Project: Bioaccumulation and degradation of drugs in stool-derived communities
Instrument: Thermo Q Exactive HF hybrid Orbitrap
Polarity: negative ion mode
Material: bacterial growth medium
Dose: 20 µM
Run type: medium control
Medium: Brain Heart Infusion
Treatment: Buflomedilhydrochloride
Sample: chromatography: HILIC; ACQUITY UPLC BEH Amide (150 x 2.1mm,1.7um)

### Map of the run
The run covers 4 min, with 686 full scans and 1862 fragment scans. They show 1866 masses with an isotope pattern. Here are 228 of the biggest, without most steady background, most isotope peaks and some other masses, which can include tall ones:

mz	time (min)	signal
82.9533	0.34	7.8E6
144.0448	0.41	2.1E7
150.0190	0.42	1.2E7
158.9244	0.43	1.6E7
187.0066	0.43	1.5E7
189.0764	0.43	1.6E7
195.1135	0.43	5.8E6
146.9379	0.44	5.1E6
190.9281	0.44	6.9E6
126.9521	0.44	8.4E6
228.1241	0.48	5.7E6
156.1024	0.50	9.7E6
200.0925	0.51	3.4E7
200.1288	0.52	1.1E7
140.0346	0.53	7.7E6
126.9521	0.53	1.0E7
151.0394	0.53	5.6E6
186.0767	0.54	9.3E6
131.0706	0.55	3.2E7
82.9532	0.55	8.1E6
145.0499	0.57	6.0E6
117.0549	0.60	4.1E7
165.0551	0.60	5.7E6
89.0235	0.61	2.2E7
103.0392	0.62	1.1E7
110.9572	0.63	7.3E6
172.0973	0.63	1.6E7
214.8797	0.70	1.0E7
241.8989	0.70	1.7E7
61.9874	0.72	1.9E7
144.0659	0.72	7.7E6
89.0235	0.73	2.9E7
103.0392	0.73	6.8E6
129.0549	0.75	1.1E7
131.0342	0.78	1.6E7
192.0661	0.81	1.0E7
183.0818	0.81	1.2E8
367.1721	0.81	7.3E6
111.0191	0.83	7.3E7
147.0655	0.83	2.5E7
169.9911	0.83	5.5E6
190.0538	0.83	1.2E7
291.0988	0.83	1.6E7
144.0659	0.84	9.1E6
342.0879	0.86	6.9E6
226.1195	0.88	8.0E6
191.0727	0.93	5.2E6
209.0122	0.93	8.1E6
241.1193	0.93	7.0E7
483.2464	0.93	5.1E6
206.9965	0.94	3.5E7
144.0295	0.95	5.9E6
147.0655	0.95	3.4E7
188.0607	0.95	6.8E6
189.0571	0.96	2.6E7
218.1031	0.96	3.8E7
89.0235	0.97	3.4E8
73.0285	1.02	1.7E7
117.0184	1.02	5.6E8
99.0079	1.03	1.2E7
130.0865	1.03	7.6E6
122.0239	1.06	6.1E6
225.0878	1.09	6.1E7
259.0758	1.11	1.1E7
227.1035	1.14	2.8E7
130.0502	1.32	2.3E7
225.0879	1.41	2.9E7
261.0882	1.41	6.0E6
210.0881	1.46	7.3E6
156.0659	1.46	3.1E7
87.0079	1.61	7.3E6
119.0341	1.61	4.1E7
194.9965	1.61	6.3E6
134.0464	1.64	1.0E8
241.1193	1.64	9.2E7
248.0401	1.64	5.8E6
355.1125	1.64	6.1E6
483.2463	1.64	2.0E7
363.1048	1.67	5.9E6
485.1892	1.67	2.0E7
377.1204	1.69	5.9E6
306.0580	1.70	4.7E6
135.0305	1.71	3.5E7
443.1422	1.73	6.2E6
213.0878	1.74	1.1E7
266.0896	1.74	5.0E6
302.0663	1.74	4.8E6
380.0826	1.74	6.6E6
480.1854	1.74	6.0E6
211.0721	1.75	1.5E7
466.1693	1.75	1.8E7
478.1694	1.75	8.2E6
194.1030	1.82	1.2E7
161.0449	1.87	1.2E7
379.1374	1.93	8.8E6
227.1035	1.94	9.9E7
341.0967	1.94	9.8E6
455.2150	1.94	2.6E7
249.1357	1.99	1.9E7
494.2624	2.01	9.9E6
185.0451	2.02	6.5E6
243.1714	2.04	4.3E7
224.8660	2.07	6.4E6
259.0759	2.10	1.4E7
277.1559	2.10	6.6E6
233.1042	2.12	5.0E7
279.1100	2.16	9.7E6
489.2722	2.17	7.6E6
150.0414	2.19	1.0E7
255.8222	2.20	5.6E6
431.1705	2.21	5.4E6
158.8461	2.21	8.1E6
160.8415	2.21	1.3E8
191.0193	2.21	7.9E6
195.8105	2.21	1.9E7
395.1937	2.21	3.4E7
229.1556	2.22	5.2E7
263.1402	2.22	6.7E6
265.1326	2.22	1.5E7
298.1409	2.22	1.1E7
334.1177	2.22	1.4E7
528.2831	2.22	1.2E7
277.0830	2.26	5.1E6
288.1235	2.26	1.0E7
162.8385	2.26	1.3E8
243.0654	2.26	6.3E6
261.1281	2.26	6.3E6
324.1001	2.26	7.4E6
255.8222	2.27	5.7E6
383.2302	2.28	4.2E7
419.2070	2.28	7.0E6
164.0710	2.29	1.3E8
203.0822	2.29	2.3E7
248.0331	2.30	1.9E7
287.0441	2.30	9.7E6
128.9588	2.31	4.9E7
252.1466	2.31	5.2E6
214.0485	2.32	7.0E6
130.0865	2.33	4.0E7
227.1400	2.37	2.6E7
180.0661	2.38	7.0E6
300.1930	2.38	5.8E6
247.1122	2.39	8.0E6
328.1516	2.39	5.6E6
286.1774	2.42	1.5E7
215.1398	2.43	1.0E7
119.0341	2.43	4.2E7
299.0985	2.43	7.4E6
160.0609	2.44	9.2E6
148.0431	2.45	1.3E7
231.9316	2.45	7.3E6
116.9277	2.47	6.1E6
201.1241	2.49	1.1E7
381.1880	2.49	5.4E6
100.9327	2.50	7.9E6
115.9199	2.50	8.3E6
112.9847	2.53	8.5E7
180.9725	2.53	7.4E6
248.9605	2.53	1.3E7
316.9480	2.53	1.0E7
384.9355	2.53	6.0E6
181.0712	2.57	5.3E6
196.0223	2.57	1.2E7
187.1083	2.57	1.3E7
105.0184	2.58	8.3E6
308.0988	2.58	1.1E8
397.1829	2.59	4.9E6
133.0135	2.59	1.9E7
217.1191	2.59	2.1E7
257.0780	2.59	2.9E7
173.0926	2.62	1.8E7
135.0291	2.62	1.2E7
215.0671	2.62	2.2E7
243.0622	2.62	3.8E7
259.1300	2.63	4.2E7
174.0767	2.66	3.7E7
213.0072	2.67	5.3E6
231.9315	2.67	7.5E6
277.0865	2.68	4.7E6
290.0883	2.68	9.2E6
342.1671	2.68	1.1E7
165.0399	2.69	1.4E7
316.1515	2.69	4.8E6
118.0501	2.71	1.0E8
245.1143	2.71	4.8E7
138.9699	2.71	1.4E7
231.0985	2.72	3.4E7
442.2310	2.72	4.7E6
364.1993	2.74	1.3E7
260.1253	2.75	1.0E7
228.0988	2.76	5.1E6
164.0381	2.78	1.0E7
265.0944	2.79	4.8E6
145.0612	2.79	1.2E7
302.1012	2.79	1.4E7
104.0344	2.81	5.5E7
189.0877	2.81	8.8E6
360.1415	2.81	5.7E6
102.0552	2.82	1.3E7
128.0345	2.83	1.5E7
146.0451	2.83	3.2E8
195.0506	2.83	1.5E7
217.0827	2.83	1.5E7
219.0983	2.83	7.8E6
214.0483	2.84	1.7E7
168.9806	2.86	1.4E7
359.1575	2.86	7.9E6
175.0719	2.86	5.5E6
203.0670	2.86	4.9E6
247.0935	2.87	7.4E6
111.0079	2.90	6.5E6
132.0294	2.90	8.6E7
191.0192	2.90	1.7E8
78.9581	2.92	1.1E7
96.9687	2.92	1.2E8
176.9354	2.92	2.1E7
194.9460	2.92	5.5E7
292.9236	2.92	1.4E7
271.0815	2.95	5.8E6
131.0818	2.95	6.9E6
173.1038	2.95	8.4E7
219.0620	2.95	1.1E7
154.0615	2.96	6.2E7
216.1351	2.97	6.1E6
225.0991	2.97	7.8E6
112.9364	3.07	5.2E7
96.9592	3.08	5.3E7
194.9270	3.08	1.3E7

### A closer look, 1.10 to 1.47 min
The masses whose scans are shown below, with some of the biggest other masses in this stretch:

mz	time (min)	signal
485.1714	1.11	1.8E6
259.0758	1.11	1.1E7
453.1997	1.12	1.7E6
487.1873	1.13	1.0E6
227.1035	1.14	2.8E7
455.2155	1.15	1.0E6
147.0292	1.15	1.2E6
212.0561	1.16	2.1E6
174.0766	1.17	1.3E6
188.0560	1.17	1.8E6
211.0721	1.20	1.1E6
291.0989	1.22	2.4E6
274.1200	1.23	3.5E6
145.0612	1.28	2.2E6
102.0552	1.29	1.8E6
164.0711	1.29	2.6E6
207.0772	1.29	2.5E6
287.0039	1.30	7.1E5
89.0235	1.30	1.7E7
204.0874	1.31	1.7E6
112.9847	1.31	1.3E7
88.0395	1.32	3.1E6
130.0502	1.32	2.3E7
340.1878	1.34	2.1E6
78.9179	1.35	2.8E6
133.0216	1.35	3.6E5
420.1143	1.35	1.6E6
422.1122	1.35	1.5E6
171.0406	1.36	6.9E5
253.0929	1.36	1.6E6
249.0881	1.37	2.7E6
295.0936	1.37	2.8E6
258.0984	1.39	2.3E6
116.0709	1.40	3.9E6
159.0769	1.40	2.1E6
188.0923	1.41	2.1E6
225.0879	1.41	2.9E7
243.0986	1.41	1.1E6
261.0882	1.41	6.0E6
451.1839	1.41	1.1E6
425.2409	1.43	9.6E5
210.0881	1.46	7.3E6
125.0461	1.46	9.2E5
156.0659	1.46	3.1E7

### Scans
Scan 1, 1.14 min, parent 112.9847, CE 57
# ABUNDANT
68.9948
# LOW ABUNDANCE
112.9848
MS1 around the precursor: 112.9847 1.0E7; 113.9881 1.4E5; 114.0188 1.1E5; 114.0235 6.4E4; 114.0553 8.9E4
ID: Likely Trifluoroacetic acid, O=C(O)C(F)(F)F (C2HF3O2, [M-H]-). A better scan would help confirm this.
Possible structures for C2HF3O2 [M-H]- (probability):
0.76 Trifluoroacetic acid, O=C(O)C(F)(F)F
0.24 none of these
Peak formulas, by exact mass:
112.9848: precursor
68.9948: CF3- (CO2 lost)

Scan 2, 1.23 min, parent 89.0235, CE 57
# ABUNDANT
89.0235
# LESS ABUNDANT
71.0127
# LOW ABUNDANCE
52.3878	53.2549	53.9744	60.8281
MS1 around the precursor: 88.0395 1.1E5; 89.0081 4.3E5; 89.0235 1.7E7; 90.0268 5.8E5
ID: The ion is C3H5O3-. A better scan would help confirm this.

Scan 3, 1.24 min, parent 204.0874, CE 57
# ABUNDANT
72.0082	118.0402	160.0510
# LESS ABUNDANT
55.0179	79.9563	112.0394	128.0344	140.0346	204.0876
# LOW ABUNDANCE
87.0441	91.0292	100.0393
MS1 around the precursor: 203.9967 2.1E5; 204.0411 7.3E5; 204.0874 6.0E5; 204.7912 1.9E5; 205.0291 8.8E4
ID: The ion is C8H14NO5-. Some main peaks are unassigned, so the spectrum may be mixed. The spectrum may be mixed.

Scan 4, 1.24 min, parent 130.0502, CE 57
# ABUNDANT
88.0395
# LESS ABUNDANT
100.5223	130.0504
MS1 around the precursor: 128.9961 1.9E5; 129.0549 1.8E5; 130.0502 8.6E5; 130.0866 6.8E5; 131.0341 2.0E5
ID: The ion is C5H8NO3-. A better scan would help confirm this.
Possible structures for C5H9NO3 [M-H]- (probability):
0.20 N-acetylalanine, CC(=O)NC(C)C(=O)O
0.07 N-Acetyl-beta-alanine, CC(=O)NCCC(=O)O
0.73 none of these
Peak formulas, by exact mass:
130.0504: precursor
88.0395: C3H6NO2- (C2H2O lost)

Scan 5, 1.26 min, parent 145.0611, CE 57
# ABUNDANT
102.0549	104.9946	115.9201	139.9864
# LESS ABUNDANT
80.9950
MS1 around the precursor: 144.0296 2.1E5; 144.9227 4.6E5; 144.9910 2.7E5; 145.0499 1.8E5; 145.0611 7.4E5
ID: The ion is C5H9N2O3-. A better scan would help confirm this. Some main peaks are unassigned, so the spectrum may be mixed. The spectrum may be mixed.

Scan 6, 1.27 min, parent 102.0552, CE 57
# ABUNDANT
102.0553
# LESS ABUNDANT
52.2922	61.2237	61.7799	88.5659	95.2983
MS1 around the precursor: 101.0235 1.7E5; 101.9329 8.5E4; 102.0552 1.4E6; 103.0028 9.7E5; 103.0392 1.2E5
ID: Best ion formula, uncertain: C4H8NO2-. Possibly formed in the source.

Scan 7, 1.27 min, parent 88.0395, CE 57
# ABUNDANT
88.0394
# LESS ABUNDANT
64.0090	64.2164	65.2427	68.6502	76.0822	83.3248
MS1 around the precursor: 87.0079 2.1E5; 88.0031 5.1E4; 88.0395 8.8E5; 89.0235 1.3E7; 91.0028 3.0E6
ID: Best ion formula, uncertain: C3H6NO2-. Possibly formed in the source.

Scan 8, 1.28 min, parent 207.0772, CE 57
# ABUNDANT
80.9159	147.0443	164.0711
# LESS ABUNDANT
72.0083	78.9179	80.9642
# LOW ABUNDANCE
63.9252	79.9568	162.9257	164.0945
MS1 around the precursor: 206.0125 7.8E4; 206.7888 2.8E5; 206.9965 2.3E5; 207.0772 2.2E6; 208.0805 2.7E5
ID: Likely N-carbamoylphenylalanine, NC(=O)NC(Cc1ccccc1)C(=O)O (C10H12N2O3, [M-H]-).
Possible structures for C10H12N2O3 [M-H]- (probability):
0.77 N-carbamoylphenylalanine, NC(=O)NC(Cc1ccccc1)C(=O)O
0.23 none of these
Peak formulas, by exact mass:
164.0711: C9H10NO2- (HNCO lost)
147.0443: C9H7O2- from *C(Cc1ccccc1)C(=O)O
72.0083: C2H2NO2-

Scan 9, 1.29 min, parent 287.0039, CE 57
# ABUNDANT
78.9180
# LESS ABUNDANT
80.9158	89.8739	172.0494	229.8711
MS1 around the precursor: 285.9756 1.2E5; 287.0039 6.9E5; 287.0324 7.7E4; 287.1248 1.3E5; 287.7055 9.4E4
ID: Tentatively Propallylonal, C=C(Br)CC1(C(C)C)C(=O)NC(=O)NC1=O (C10H13BrN2O3, [M-H]-). A better scan would help confirm this.
Possible structures for C10H13BrN2O3 [M-H]- (probability):
0.63 Propallylonal, C=C(Br)CC1(C(C)C)C(=O)NC(=O)NC1=O
0.37 none of these
Peak formulas, by exact mass:
78.9180: Br-

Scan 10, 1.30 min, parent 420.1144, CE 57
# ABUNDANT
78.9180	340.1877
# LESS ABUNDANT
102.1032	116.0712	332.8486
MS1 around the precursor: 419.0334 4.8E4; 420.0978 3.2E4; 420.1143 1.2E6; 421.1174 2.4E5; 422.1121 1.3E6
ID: Best ion formula, uncertain: C17H23BrN7O-. A better scan would help confirm this.
Peak formulas, by exact mass:
340.1877: C17H22N7O- (HBr lost)
102.1032: C4H12N3-
78.9180: Br-

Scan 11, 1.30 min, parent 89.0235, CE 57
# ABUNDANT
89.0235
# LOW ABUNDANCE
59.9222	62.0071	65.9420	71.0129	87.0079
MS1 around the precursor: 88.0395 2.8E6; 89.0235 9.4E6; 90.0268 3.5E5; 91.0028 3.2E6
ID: Best ion formula, uncertain: C3H5O3-. Possibly formed in the source.

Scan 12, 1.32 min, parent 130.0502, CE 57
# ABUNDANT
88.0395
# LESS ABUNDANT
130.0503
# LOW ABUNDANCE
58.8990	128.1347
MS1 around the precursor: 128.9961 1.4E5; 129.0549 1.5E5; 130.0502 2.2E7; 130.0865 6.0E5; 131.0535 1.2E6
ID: C5H8NO3-; most likely C5H9NO3 as [M-H]-. No structure assigned.
Possible structures for C5H9NO3 [M-H]- (probability):
0.41 N-acetylalanine, CC(=O)NC(C)C(=O)O
0.21 2-(1-hydroxyethenylamino)propanoic acid, C=C(O)NC(C)C(=O)O
0.09 N-Acetyl-beta-alanine, CC(=O)NCCC(=O)O
0.29 none of these
Peak formulas, by exact mass:
130.0503: precursor
88.0395: C3H6NO2- (C2H2O lost)

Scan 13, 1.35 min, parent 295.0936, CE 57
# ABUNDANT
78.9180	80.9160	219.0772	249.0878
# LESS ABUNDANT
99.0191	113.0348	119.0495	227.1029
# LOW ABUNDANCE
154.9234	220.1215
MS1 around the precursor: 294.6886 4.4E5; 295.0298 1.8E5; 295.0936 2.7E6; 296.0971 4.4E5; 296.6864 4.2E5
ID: Best ion formula, uncertain: C13H15N2O6-.

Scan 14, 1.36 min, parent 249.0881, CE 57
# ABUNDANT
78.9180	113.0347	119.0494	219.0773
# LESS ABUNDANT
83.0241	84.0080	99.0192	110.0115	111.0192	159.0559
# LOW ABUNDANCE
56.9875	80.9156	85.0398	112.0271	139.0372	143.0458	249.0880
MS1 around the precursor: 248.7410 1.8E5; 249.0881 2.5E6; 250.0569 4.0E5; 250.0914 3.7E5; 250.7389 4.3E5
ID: Comes out with scan 13, which has this ion among its fragments, so it may be a piece broken off in the ion source. Going by this scan only: Likely Cyclo-(D-seryl-tyrosyl), O=C1NC(Cc2ccc(O)cc2)C(=O)NC1CO or a close isomer (C12H14N2O4, [M-H]-). Class: Carboxylic acids and derivatives.
Peak formulas, by exact mass:
249.0880: precursor
219.0773: C11H11N2O3- (CH2O lost)
159.0559: C9H7N2O- (C3H6O3 lost)
119.0494: C8H7O-
113.0347: C4H5N2O2-
111.0192: C4H3N2O2-
99.0192: C3H3N2O2-
85.0398: C3H5N2O-
84.0080: C3H2NO2-
83.0241: C3H3N2O-

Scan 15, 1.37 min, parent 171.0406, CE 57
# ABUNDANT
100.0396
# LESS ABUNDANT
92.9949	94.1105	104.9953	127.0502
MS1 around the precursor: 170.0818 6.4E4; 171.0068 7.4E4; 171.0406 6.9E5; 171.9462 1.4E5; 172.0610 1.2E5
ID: Tentatively hydantoin-5-propionic acid, O=C(O)CCC1NC(=O)NC1=O (C6H8N2O4, [M-H]-).
Possible structures for C6H8N2O4 [M-H]- (probability):
0.69 hydantoin-5-propionic acid, O=C(O)CCC1NC(=O)NC1=O
0.03 2-[carboxymethyl(cyanomethyl)amino]acetic acid, N#CCN(CC(=O)O)CC(=O)O
0.28 none of these
Peak formulas, by exact mass:
127.0502: C5H7N2O2- (CO2 lost)
100.0396: C4H6NO2- (C2HNO2 lost)

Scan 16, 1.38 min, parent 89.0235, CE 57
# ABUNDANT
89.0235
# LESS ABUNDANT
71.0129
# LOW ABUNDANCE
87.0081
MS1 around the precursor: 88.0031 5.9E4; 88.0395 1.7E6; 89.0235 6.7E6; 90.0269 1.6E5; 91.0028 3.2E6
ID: C3H5O3-; most likely C3H6O3 as [M-H]-. No structure assigned. A better scan would help confirm this.
Peak formulas, by exact mass:
89.0235: precursor
71.0129: C3H3O2- (H2O lost)

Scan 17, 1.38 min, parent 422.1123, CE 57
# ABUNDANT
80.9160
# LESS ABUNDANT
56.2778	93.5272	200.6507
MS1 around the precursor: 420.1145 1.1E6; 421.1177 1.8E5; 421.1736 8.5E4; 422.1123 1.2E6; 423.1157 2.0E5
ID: Best ion formula, uncertain: C17H23BrN7O-. What was isolated is the M+2 isotope of that ion.

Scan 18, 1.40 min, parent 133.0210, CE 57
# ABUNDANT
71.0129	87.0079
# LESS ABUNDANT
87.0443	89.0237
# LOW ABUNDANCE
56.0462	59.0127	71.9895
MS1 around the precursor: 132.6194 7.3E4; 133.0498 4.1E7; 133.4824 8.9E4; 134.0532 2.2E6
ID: No confident formula. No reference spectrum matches. The spectrum may be mixed.

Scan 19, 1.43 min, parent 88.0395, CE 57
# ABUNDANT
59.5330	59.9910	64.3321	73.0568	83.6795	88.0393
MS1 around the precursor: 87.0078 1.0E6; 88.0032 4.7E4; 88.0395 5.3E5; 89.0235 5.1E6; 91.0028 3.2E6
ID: Comes out with scan 12, whose fragments include this mass, so it may be a piece broken off in the ion source. From this scan alone: Best ion formula, uncertain: C3H6NO2-. Possibly formed in the source. Some main peaks are unassigned, so the spectrum may be mixed.

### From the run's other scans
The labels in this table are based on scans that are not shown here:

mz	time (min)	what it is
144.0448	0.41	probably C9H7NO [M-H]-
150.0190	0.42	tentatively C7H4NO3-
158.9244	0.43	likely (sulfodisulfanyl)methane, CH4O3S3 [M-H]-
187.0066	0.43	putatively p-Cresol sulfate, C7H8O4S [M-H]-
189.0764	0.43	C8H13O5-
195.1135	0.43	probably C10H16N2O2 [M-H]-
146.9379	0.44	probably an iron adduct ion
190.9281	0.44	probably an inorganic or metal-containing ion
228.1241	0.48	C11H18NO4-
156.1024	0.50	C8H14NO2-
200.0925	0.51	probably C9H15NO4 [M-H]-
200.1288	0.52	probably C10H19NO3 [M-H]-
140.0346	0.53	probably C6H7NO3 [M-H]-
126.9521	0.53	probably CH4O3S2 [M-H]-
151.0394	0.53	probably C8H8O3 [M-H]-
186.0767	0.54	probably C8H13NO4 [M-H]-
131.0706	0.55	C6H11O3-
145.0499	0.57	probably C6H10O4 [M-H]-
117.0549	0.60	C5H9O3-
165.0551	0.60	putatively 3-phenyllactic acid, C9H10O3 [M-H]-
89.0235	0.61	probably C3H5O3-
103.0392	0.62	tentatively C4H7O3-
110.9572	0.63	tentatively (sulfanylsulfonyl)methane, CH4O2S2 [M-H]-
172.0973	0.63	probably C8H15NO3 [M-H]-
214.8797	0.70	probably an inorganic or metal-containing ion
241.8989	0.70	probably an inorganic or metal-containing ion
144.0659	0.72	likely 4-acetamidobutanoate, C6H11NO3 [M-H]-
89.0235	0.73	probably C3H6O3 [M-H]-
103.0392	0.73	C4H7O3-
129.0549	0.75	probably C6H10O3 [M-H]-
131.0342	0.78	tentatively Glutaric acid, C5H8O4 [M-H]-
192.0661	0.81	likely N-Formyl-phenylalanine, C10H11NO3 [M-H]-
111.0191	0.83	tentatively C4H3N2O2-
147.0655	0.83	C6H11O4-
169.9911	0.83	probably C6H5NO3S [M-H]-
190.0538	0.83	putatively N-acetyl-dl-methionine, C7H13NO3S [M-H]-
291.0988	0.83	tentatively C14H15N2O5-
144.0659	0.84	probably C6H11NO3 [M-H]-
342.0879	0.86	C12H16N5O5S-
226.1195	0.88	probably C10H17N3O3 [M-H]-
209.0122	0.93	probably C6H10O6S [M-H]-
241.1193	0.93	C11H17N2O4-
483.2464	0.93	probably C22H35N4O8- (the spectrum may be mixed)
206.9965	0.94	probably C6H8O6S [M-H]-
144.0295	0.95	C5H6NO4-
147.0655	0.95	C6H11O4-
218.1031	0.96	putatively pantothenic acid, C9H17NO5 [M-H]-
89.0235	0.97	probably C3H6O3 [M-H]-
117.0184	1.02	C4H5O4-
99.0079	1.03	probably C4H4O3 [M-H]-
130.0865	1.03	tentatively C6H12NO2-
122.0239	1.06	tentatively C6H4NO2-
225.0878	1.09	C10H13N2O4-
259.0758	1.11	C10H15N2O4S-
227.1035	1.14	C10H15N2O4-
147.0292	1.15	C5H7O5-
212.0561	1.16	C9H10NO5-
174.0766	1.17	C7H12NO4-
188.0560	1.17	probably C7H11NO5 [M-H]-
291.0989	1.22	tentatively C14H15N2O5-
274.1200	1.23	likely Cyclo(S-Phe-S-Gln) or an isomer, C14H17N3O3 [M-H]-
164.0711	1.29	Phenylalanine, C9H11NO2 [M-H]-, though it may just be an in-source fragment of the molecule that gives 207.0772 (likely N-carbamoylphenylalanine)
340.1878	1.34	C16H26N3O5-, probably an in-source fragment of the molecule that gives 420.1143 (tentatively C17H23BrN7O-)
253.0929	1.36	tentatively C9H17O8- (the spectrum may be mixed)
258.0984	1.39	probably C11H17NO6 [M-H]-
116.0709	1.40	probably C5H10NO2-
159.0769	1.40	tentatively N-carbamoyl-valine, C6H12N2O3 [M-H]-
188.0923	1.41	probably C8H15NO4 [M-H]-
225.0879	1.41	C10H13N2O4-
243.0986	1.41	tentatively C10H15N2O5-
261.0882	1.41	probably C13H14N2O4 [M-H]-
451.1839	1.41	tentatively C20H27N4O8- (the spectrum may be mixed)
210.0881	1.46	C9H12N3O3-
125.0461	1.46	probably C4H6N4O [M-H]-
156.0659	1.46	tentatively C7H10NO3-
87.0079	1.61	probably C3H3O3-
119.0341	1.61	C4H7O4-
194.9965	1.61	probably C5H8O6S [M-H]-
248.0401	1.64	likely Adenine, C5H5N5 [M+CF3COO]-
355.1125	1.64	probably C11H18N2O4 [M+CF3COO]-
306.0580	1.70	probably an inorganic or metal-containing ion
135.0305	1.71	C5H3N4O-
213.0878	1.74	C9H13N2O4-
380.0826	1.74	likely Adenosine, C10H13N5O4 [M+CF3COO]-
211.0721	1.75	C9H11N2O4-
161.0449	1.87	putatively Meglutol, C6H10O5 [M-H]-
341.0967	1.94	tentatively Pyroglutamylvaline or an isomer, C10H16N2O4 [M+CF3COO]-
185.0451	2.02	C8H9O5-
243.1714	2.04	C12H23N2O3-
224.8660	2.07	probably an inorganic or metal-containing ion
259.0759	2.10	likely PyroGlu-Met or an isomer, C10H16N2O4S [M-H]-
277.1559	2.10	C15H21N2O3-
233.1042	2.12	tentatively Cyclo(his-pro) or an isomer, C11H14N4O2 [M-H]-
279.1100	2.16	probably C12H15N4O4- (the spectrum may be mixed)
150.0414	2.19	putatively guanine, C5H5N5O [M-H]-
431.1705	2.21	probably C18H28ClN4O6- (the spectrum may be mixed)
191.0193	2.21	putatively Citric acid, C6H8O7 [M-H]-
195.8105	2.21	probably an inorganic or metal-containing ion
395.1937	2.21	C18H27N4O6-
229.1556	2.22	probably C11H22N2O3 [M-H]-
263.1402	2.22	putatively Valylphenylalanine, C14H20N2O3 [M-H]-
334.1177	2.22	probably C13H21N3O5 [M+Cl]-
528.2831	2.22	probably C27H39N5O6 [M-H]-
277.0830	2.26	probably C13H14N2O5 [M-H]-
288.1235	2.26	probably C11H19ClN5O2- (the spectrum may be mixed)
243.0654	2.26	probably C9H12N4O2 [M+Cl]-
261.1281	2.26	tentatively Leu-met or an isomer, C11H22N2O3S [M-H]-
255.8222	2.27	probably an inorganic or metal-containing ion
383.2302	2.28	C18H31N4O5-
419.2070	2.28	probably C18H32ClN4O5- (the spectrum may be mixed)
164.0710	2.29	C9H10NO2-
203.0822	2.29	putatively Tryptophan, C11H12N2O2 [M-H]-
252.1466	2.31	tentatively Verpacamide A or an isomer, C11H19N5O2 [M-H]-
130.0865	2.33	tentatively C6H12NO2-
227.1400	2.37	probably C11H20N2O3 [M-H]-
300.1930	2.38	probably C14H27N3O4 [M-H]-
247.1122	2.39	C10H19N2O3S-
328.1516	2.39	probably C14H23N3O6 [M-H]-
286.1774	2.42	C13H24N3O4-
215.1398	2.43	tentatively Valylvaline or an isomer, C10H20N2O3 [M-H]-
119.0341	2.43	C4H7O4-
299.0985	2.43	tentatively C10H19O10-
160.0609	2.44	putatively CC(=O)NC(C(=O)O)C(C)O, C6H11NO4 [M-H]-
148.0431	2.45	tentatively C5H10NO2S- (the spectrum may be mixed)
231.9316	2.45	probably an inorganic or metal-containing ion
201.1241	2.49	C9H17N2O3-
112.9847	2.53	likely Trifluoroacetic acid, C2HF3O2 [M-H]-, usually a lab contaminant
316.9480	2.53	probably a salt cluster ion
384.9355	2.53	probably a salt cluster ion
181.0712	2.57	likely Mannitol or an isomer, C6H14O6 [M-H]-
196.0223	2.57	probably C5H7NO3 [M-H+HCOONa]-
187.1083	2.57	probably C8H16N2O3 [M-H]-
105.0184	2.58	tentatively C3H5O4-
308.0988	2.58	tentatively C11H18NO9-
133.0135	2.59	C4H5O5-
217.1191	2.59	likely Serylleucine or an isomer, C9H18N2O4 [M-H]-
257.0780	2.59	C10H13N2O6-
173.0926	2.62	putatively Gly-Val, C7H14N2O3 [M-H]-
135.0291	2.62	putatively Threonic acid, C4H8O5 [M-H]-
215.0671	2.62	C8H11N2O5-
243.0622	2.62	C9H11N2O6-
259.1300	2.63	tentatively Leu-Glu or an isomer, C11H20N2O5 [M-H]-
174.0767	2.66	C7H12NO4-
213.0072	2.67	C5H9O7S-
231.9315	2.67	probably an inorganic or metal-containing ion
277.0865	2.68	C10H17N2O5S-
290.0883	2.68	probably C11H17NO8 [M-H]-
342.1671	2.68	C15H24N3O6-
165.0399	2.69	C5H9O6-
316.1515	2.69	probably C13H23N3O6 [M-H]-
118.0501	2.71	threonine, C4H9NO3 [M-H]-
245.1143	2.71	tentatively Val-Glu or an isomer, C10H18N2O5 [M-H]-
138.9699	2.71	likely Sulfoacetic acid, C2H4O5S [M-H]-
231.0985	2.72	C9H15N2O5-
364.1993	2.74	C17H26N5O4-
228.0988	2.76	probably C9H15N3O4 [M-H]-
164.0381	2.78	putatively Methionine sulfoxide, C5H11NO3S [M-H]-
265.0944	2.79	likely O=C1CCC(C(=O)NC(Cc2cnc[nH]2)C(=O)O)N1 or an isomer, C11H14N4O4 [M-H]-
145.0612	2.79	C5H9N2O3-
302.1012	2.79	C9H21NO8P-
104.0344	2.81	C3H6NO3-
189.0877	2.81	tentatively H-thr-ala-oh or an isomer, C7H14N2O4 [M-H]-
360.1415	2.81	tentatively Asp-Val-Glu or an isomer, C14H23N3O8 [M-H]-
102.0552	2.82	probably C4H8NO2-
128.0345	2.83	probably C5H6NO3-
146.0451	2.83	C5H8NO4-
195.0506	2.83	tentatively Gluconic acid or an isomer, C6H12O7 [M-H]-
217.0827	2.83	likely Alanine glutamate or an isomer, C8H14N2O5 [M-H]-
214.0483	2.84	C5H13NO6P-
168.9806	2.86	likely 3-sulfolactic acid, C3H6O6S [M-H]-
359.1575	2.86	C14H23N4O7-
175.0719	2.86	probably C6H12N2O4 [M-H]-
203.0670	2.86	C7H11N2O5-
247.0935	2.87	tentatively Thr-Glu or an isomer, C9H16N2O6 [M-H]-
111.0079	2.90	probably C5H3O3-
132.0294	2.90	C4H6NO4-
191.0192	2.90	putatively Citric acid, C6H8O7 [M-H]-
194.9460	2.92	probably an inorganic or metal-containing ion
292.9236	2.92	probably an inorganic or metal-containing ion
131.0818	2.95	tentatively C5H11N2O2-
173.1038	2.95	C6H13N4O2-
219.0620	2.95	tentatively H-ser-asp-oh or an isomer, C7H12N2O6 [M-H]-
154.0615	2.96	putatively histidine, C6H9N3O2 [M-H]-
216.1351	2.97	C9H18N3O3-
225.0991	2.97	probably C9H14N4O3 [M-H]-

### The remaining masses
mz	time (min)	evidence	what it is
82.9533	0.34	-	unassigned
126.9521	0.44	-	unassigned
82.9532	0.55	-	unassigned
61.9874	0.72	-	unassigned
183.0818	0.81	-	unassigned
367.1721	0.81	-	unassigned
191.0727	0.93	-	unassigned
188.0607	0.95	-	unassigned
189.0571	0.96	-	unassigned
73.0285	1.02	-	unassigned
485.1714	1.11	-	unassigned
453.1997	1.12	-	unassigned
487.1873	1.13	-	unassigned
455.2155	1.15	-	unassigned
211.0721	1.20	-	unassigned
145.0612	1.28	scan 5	probably C5H9N2O3- (the spectrum may be mixed)
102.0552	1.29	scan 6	tentatively C4H8NO2-
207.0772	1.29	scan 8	likely N-carbamoylphenylalanine, C10H12N2O3 [M-H]-
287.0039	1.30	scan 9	tentatively Propallylonal, C10H13BrN2O3 [M-H]-
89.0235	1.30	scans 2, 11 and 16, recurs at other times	probably C3H6O3 [M-H]- (perhaps background, or a peak's tail)
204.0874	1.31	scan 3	probably C8H14NO5- (the spectrum may be mixed)
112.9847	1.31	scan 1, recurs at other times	likely Trifluoroacetic acid, C2HF3O2 [M-H]-, usually a lab contaminant (perhaps background, or a peak's tail)
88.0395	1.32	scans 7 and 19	tentatively C3H6NO2-
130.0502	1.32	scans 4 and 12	probably C5H9NO3 [M-H]-
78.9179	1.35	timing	probably an in-source fragment of the molecule that gives 420.1143 (tentatively C17H23BrN7O-)
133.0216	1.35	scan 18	unassigned
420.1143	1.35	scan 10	tentatively C17H23BrN7O-
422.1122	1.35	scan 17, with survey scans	probably an isotope peak of 420.1143
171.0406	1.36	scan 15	tentatively hydantoin-5-propionic acid, C6H8N2O4 [M-H]-
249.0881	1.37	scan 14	likely Cyclo-(D-seryl-tyrosyl) or an isomer, C12H14N2O4 [M-H]-
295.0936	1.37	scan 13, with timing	probably [M+HCOO]- of the molecule that gives 249.0881 (likely Cyclo-(D-seryl-tyrosyl) or an isomer)
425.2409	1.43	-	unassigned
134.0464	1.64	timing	probably [M-H]- of the molecule that gives 248.0401 (likely Adenine)
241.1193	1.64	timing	probably [M-H]- of the molecule that gives 355.1125 (C11H18N2O4)
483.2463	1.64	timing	probably [2M-H]- of the molecule that gives 355.1125 (C11H18N2O4)
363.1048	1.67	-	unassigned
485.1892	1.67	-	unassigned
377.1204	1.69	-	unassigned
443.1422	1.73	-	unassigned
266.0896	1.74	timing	probably [M-H]- of the molecule that gives 380.0826 (likely Adenosine)
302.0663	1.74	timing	probably [M+Cl]- of the molecule that gives 380.0826 (likely Adenosine)
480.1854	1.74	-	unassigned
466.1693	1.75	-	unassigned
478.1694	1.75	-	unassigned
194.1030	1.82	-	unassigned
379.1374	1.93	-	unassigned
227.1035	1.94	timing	probably [M-H]- of the molecule that gives 341.0967 (tentatively Pyroglutamylvaline or an isomer)
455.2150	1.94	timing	probably [2M-H]- of the molecule that gives 341.0967 (tentatively Pyroglutamylvaline or an isomer)
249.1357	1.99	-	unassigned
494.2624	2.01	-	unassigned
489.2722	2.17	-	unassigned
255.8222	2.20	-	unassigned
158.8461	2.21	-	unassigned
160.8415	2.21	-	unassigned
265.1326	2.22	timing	probably [M+Cl]- of the molecule that gives 229.1556 (C11H22N2O3)
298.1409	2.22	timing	probably [M-H]- of the molecule that gives 334.1177 (C13H21N3O5)
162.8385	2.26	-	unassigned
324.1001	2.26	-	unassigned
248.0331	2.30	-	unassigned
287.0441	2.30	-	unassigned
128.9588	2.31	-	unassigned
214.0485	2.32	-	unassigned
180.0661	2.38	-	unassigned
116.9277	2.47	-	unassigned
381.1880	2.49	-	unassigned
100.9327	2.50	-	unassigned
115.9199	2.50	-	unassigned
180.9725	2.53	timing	probably [M-H+HCOONa]- of the molecule that gives 112.9847 (likely Trifluoroacetic acid), usually a lab contaminant
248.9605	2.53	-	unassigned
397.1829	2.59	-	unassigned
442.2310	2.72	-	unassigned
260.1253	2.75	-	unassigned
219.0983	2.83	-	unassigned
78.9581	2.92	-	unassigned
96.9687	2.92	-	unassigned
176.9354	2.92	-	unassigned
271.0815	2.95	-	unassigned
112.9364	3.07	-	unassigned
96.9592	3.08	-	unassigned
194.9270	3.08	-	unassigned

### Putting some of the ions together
- At 1.37 min, 2 masses probably come from one molecule, likely Cyclo-(D-seryl-tyrosyl) or an isomer (C12H14N2O4): 249.0881 [M-H]- and 295.0936 [M+HCOO]-.
- At 1.64 min, 2 masses probably come from one molecule, likely Adenine (C5H5N5): 248.0401 [M+CF3COO]- and 134.0464 [M-H]-.
- At 1.64 min, 3 masses probably come from one molecule, C11H18N2O4: 355.1125 [M+CF3COO]-, 241.1193 [M-H]- and 483.2463 [2M-H]-.
- At 1.74 min, 3 masses probably come from one molecule, likely Adenosine (C10H13N5O4): 380.0826 [M+CF3COO]-, 266.0896 [M-H]- and 302.0663 [M+Cl]-.
- At 1.94 min, 3 masses probably come from one molecule, tentatively Pyroglutamylvaline or an isomer (C10H16N2O4): 341.0967 [M+CF3COO]-, 227.1035 [M-H]- and 455.2150 [2M-H]-.
- At 2.22 min, 2 masses probably come from one molecule, C11H22N2O3: 229.1556 [M-H]- and 265.1326 [M+Cl]-.
- At 2.22 min, 2 masses probably come from one molecule, C13H21N3O5: 334.1177 [M+Cl]- and 298.1409 [M-H]-.
- At 2.53 min, 2 masses probably come from one molecule, likely Trifluoroacetic acid (C2HF3O2), usually a lab contaminant: 112.9847 [M-H]- and 180.9725 [M-H+HCOONa]-.